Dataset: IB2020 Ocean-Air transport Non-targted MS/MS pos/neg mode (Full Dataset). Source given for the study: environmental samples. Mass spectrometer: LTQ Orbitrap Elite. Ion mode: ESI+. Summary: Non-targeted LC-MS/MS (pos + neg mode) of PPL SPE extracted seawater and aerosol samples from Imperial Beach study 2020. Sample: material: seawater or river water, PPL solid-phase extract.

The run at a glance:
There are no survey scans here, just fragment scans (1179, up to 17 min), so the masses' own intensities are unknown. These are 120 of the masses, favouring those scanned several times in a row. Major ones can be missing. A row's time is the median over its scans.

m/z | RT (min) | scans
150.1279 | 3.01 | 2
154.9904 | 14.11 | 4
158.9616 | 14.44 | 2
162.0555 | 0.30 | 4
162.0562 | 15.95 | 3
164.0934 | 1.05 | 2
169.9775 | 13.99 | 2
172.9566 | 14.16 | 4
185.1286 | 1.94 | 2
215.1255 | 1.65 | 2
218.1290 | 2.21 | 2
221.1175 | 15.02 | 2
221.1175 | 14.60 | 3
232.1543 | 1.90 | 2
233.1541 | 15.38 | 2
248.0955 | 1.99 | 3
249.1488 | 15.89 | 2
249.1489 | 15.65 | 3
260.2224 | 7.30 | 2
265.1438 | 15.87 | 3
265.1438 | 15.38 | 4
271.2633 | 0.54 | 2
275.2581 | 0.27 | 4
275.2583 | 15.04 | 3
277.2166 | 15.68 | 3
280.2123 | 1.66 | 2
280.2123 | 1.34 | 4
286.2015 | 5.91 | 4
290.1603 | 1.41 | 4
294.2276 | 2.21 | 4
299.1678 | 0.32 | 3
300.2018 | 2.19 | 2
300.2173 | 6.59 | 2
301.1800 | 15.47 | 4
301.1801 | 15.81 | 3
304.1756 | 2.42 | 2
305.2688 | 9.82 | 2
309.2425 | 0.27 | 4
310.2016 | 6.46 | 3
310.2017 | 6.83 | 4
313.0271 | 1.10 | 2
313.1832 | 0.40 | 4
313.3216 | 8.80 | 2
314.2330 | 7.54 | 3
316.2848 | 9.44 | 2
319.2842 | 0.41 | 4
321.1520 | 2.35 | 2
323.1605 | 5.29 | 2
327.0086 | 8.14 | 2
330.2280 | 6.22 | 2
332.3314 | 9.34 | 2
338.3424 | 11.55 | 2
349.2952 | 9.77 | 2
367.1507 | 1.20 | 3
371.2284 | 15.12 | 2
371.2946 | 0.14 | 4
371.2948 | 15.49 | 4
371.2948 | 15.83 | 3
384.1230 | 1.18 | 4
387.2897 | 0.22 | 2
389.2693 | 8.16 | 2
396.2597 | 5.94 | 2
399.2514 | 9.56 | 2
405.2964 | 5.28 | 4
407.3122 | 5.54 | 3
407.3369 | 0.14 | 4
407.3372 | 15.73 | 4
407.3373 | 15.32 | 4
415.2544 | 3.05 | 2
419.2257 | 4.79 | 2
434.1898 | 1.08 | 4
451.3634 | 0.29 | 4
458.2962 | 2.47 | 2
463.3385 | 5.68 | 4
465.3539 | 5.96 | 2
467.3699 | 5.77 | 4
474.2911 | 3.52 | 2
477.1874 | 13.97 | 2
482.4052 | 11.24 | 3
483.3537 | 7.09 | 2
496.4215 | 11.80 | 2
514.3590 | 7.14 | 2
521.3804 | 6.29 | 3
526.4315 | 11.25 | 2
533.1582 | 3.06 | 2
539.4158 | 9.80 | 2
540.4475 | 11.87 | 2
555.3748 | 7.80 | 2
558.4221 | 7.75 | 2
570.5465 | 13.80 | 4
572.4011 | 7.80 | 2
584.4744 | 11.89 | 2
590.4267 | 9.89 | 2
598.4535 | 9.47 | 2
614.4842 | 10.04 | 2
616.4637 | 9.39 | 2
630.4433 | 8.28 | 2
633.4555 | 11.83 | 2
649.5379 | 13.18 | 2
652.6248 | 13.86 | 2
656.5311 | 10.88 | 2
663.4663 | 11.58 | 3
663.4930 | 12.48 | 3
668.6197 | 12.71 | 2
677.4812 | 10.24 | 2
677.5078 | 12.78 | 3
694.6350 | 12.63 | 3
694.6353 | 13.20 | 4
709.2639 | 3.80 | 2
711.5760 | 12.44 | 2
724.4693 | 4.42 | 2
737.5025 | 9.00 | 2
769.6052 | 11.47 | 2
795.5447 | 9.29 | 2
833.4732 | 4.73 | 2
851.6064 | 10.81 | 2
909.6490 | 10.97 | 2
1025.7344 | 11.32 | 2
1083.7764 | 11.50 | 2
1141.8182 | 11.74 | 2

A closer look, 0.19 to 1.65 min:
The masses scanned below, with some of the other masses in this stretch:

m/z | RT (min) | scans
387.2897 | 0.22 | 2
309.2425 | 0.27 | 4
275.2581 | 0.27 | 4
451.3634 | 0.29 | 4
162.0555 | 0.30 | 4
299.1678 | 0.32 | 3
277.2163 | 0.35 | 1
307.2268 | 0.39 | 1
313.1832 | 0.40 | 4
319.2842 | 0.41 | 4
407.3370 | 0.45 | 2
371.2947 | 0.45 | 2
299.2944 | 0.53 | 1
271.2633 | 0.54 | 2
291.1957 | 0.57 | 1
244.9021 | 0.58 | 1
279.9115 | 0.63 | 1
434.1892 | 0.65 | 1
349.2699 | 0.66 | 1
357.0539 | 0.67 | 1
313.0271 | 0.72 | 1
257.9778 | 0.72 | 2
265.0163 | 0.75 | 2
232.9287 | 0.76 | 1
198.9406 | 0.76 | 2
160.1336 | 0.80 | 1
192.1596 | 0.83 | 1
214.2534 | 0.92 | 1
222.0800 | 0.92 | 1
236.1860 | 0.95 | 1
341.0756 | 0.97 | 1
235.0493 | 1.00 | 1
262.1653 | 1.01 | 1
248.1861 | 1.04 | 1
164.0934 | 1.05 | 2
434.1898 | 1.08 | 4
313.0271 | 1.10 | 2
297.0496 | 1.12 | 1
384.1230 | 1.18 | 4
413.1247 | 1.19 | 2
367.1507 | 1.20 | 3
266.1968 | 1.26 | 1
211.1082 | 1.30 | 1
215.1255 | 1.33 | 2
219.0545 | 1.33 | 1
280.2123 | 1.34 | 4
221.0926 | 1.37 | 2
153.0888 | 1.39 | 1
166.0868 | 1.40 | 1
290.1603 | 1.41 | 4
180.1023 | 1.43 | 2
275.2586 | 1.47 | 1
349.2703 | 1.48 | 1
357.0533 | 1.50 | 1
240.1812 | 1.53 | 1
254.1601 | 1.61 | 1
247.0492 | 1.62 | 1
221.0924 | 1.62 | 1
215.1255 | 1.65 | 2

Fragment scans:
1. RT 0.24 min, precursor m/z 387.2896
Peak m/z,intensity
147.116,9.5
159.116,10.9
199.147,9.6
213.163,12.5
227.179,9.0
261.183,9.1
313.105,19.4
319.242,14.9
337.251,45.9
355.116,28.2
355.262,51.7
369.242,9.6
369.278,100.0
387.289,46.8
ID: Tentatively Cholic Acid, Methyl Ester, COC(=O)CCC(C)C1CCC2C3C(O)CC4CC(O)CCC4(C)C3CC(O)C12C or a related isomer (C25H42O5, [M+H-2H2O]+). Likely class: Steroids and steroid derivatives.
Peak formulas, by exact mass:
  147.116 C11H15+
  159.116 C12H15+
  199.147 C15H19+
  213.163 C16H21+
  227.179 C17H23+
  261.183 C17H25O2+
  319.242 C24H31+
  337.251 C24H33O+
  355.262 C24H35O2+ loss of CH4O
  369.278 C25H37O2+ loss of H2O
  387.289 precursor

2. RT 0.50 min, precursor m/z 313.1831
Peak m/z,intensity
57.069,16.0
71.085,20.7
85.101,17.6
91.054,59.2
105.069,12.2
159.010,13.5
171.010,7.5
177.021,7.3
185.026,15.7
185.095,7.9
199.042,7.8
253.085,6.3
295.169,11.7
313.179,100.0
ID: By mass alone: 105.069 C8H9+, 91.054 C7H7+, 85.101 C6H13+, 71.085 C5H11+, 57.069 C4H9+. Commonly read as 91.054 (benzyl or tropylium), though other structures fit. Formula candidates: C17H29O3S+, score 0.32.

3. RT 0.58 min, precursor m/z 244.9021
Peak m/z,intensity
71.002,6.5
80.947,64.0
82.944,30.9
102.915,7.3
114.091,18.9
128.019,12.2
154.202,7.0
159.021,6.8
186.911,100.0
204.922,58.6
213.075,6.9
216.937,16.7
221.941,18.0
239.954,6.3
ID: Likely inorganic or metal-containing ion.

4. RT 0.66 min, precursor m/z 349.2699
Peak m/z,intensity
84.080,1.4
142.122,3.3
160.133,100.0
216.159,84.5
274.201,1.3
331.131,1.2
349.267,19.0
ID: By mass alone: 160.133 C8H18NO2+. Formula candidates: C17H37N2O5+, score 0.49.

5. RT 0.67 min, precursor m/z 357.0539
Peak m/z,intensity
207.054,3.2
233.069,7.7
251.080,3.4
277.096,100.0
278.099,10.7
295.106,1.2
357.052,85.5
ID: Precursor loses SO3 to 277.096. Formula candidates: C17H13N2O5S+, score 0.47.

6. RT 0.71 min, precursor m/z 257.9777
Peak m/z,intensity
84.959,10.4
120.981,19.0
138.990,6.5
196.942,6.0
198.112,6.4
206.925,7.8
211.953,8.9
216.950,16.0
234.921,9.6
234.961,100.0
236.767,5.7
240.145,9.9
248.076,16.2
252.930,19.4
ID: Likely inorganic or metal-containing ion.

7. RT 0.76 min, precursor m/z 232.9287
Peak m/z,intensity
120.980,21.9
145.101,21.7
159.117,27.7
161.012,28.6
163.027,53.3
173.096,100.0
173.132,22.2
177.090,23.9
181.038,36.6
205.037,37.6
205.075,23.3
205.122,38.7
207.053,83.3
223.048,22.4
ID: Unassigned.

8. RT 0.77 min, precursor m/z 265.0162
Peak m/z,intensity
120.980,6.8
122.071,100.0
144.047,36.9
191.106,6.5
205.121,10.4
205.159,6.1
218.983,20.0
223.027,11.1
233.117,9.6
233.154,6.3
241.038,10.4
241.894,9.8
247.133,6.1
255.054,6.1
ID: Likely inorganic or metal-containing ion. A better scan would help confirm this.

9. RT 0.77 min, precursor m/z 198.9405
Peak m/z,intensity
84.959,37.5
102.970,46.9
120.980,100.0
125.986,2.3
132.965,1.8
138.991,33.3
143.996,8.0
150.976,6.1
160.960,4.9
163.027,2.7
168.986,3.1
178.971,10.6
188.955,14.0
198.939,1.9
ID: Likely inorganic or metal-containing ion.

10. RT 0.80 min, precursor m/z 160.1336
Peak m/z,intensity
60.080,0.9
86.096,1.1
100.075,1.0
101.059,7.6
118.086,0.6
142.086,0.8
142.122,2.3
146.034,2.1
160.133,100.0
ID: Ion formula C8H18NO2+; adduct and structure open.
Peak formulas, by exact mass:
  60.080 C3H10N+
  86.096 C5H12N+ loss of C3H6O2
  100.075 C5H10NO+ loss of C3H8O
  101.059 C5H9O2+ loss of C3H9N
  118.086 C5H12NO2+ loss of C3H6
  142.122 C8H16NO+ loss of H2O
  160.133 precursor

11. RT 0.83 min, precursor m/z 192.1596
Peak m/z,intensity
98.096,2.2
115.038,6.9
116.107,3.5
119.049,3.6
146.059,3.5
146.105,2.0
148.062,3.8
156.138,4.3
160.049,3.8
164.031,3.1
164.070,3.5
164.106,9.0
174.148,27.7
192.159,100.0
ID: Ion C9H22NO3+, likely [M+H]+ of C9H21NO3; structure open.

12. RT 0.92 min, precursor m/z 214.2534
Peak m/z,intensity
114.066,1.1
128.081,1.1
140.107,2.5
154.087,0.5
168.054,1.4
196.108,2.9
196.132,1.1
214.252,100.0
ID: Best ion formula, uncertain: C14H32N+. A better scan would help confirm this.

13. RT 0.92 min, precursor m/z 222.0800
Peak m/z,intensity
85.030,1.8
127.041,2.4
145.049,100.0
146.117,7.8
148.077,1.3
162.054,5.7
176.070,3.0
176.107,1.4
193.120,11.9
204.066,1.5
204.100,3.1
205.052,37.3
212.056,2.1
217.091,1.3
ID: Ion formula C8H16NO4S+; adduct and structure open. A better scan would help confirm this.
Peak formulas, by exact mass:
  145.049 C6H9O4+ loss of C2H7NS
  205.052 C8H13O4S+ loss of NH3

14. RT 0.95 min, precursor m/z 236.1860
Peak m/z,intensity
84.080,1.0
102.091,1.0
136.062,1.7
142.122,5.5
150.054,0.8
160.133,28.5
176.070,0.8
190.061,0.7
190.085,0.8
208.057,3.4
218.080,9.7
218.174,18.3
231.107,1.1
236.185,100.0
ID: Ion C11H26NO4+, likely [M+H]+ of C11H25NO4; structure open.
Peak formulas, by exact mass:
  142.122 C8H16NO+
  160.133 C8H18NO2+ loss of C3H8O2
  218.174 C11H24NO3+ loss of H2O
  236.185 precursor

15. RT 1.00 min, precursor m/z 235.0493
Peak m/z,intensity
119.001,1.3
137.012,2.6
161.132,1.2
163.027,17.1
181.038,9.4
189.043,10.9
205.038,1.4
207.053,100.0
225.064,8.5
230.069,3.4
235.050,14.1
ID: Likely metal adduct ion.

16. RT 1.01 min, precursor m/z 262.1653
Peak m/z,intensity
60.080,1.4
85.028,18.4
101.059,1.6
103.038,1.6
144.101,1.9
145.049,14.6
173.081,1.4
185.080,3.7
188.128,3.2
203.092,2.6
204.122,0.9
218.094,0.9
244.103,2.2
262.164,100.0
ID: Level 3: CAR 5:0;O | C12H23NO5 | [M+H]+. Only the carbons, unsaturation and extra oxygens of the chain are known.
Peak formulas, by exact mass:
  60.080 C3H10N+
  85.028 C4H5O2+
  101.059 C5H9O2+
  103.038 C4H7O3+
  144.101 C7H14NO2+
  145.049 C6H9O4+
  173.081 C8H13O4+ loss of C4H11NO
  185.080 C9H13O4+
  188.128 C9H18NO3+ loss of C3H6O2
  204.122 C9H18NO4+ loss of C3H6O
  262.164 precursor

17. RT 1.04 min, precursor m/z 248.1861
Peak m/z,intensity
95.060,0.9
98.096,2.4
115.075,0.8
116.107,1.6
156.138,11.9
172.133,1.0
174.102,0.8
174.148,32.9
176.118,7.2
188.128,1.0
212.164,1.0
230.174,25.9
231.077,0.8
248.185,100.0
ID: Ion C12H26NO4+, likely [M+H]+ of C12H25NO4; structure open.
Peak formulas, by exact mass:
  98.096 C6H12N+
  116.107 C6H14NO+
  156.138 C9H18NO+ loss of C3H8O3
  174.148 C9H20NO2+ loss of C3H6O2
  176.118 C12H16O+•
  230.174 C12H24NO3+ loss of H2O
  248.185 precursor

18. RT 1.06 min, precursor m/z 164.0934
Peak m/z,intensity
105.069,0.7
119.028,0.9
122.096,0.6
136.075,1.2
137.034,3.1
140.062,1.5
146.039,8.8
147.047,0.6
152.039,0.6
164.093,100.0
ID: By mass alone: 136.075 C8H10NO+, 122.096 C8H12N+, 105.069 C8H9+.

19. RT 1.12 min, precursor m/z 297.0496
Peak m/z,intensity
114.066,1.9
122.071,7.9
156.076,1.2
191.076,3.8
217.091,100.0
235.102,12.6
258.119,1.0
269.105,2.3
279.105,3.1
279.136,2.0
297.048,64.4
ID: Precursor loses SO3 to 217.091. By mass alone: 122.071 C6H8N3+.

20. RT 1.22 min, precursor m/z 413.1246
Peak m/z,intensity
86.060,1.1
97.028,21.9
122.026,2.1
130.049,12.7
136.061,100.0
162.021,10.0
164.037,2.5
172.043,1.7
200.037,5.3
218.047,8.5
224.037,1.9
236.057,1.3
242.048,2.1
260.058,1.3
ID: Ion C15H21N6O6S+, likely [M+H]+ of C15H20N6O6S; structure open. Likely class: 5'-deoxyribonucleosides.
Possible structures for C15H20N6O6S [M+H]+ (probability):
  0.22 CC(=O)NC(CSCC1OC(n2cnc3c(N)ncnc32)C(O)C1O)C(=O)O (in silico)
  0.78 something else
Peak formulas, by exact mass:
  97.028 C5H5O2+
  130.049 C5H8NO3+
  136.061 C5H6N5+
  162.021 C5H8NO3S+
  200.037 C8H10NO3S+
  218.047 C8H12NO4S+

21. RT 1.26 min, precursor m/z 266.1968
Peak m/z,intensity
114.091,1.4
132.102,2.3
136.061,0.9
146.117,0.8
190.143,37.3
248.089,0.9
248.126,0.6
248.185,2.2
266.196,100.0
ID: Best ion formula, uncertain: C12H28NO5+.
Peak formulas, by exact mass:
  132.102 C6H14NO2+
  190.143 C9H20NO3+ loss of C3H8O2
  248.185 C12H26NO4+ loss of H2O
  266.196 precursor

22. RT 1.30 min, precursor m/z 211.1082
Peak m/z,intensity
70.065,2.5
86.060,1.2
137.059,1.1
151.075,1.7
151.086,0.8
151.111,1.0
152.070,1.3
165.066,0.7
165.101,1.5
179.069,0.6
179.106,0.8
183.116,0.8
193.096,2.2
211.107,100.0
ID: Ion formula C10H15N2O3+; adduct and structure open. Likely class: Carboxylic acids and derivatives.
Peak formulas, by exact mass:
  70.065 C4H8N+
  86.060 C4H8NO+
  137.059 C8H9O2+ loss of C2H6N2O
  151.075 C9H11O2+ loss of CH4N2O
  151.086 C8H11N2O+ loss of C2H4O2
  152.070 C8H10NO2+ loss of C2H5NO
  165.066 C8H9N2O2+ loss of C2H6O
  165.101 C9H13N2O+ loss of CH2O2
  193.096 C10H13N2O2+ loss of H2O
  211.107 precursor

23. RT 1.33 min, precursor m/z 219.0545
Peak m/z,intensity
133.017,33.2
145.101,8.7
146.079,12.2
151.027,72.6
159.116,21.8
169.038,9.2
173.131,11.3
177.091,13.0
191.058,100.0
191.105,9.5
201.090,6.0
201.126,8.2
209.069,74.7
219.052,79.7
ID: Probably not a sample metabolite as such: calcium adduct ion, CaC7H15O5+.

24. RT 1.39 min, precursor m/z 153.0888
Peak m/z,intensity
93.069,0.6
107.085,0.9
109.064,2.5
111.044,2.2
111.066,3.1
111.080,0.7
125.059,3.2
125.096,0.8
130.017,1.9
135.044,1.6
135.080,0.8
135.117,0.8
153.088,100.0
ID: By mass alone: 135.080 C9H11O+, 125.096 C8H13O+, 125.059 C7H9O2+, 111.080 C7H11O+, 111.066 C4H7N4+, 111.044 C6H7O2+, 109.064 C7H9O+, 107.085 C8H11+, 93.069 C7H9+.

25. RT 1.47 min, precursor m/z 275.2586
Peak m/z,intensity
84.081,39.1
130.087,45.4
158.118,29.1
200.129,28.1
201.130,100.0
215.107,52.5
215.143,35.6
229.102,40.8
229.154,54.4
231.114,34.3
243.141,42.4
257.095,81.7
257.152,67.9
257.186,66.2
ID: Unknown.

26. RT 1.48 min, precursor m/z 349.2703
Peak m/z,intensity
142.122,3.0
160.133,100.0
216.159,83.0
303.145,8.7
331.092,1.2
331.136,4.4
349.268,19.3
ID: By mass alone: 160.133 C8H18NO2+. Formula candidates: C17H37N2O5+, score 0.10.

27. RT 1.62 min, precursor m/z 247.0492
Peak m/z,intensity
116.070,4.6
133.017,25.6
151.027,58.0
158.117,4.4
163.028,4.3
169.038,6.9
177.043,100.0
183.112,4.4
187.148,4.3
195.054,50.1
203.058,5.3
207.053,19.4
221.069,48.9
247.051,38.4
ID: Formula candidates: C7H11N4O4S+, score 0.11.

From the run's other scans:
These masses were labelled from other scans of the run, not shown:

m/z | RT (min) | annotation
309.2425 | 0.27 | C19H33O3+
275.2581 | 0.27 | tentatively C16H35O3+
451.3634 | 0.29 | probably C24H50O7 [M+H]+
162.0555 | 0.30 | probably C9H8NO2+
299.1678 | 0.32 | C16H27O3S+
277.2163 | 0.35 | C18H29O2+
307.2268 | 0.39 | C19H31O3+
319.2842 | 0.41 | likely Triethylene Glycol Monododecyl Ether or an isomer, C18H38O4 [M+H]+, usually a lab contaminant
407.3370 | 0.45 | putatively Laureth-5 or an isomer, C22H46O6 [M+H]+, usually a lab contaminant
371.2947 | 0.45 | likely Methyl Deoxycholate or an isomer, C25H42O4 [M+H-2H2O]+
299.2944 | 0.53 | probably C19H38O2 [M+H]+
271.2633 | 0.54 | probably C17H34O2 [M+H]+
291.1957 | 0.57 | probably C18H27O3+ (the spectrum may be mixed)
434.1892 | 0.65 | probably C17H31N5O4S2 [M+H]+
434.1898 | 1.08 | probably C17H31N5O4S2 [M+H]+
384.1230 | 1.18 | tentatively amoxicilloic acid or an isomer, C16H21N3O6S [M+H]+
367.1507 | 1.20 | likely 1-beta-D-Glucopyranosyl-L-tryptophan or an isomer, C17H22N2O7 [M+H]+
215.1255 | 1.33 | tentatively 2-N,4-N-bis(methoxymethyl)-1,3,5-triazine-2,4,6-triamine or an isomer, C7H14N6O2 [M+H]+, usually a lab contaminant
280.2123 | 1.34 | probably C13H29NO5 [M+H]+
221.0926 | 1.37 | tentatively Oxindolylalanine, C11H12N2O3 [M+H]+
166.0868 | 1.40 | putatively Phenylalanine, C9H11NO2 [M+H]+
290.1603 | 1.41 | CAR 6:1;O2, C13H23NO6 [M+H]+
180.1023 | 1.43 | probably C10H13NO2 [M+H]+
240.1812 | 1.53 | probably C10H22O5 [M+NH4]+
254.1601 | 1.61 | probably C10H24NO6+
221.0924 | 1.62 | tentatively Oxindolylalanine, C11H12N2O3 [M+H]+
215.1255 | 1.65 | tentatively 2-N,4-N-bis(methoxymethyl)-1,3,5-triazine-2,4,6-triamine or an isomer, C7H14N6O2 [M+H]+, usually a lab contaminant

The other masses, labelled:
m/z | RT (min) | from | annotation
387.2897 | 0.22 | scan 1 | tentatively Cholic Acid, Methyl Ester or an isomer, C25H42O5 [M+H-2H2O]+
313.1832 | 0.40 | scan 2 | unknown
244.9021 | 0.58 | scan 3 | probably an inorganic or metal-containing ion
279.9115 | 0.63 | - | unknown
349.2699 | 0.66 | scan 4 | unknown
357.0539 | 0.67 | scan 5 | unknown
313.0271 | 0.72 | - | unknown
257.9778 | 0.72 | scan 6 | probably an inorganic or metal-containing ion
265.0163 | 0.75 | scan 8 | probably an inorganic or metal-containing ion
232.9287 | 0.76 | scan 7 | unknown
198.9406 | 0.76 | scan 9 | probably an inorganic or metal-containing ion
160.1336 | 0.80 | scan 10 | C8H18NO2+
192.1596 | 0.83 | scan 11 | probably C9H21NO3 [M+H]+
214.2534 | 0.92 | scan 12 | tentatively C14H32N+
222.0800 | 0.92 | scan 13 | probably C8H16NO4S+
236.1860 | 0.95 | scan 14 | probably C11H25NO4 [M+H]+
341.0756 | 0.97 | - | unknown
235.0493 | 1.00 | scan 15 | probably a metal adduct ion
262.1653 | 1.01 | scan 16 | CAR 5:0;O, C12H23NO5 [M+H]+
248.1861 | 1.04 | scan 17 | probably C12H25NO4 [M+H]+
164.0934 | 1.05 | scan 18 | unknown
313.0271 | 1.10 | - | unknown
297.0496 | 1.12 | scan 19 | unknown
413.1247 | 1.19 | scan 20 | probably C15H20N6O6S [M+H]+
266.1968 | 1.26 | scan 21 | tentatively C12H28NO5+
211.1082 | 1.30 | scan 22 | C10H15N2O3+
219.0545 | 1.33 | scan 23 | probably a calcium adduct ion
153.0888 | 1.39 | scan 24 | unknown
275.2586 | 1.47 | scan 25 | unknown
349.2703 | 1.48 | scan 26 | unknown
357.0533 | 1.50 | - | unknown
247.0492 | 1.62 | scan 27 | unknown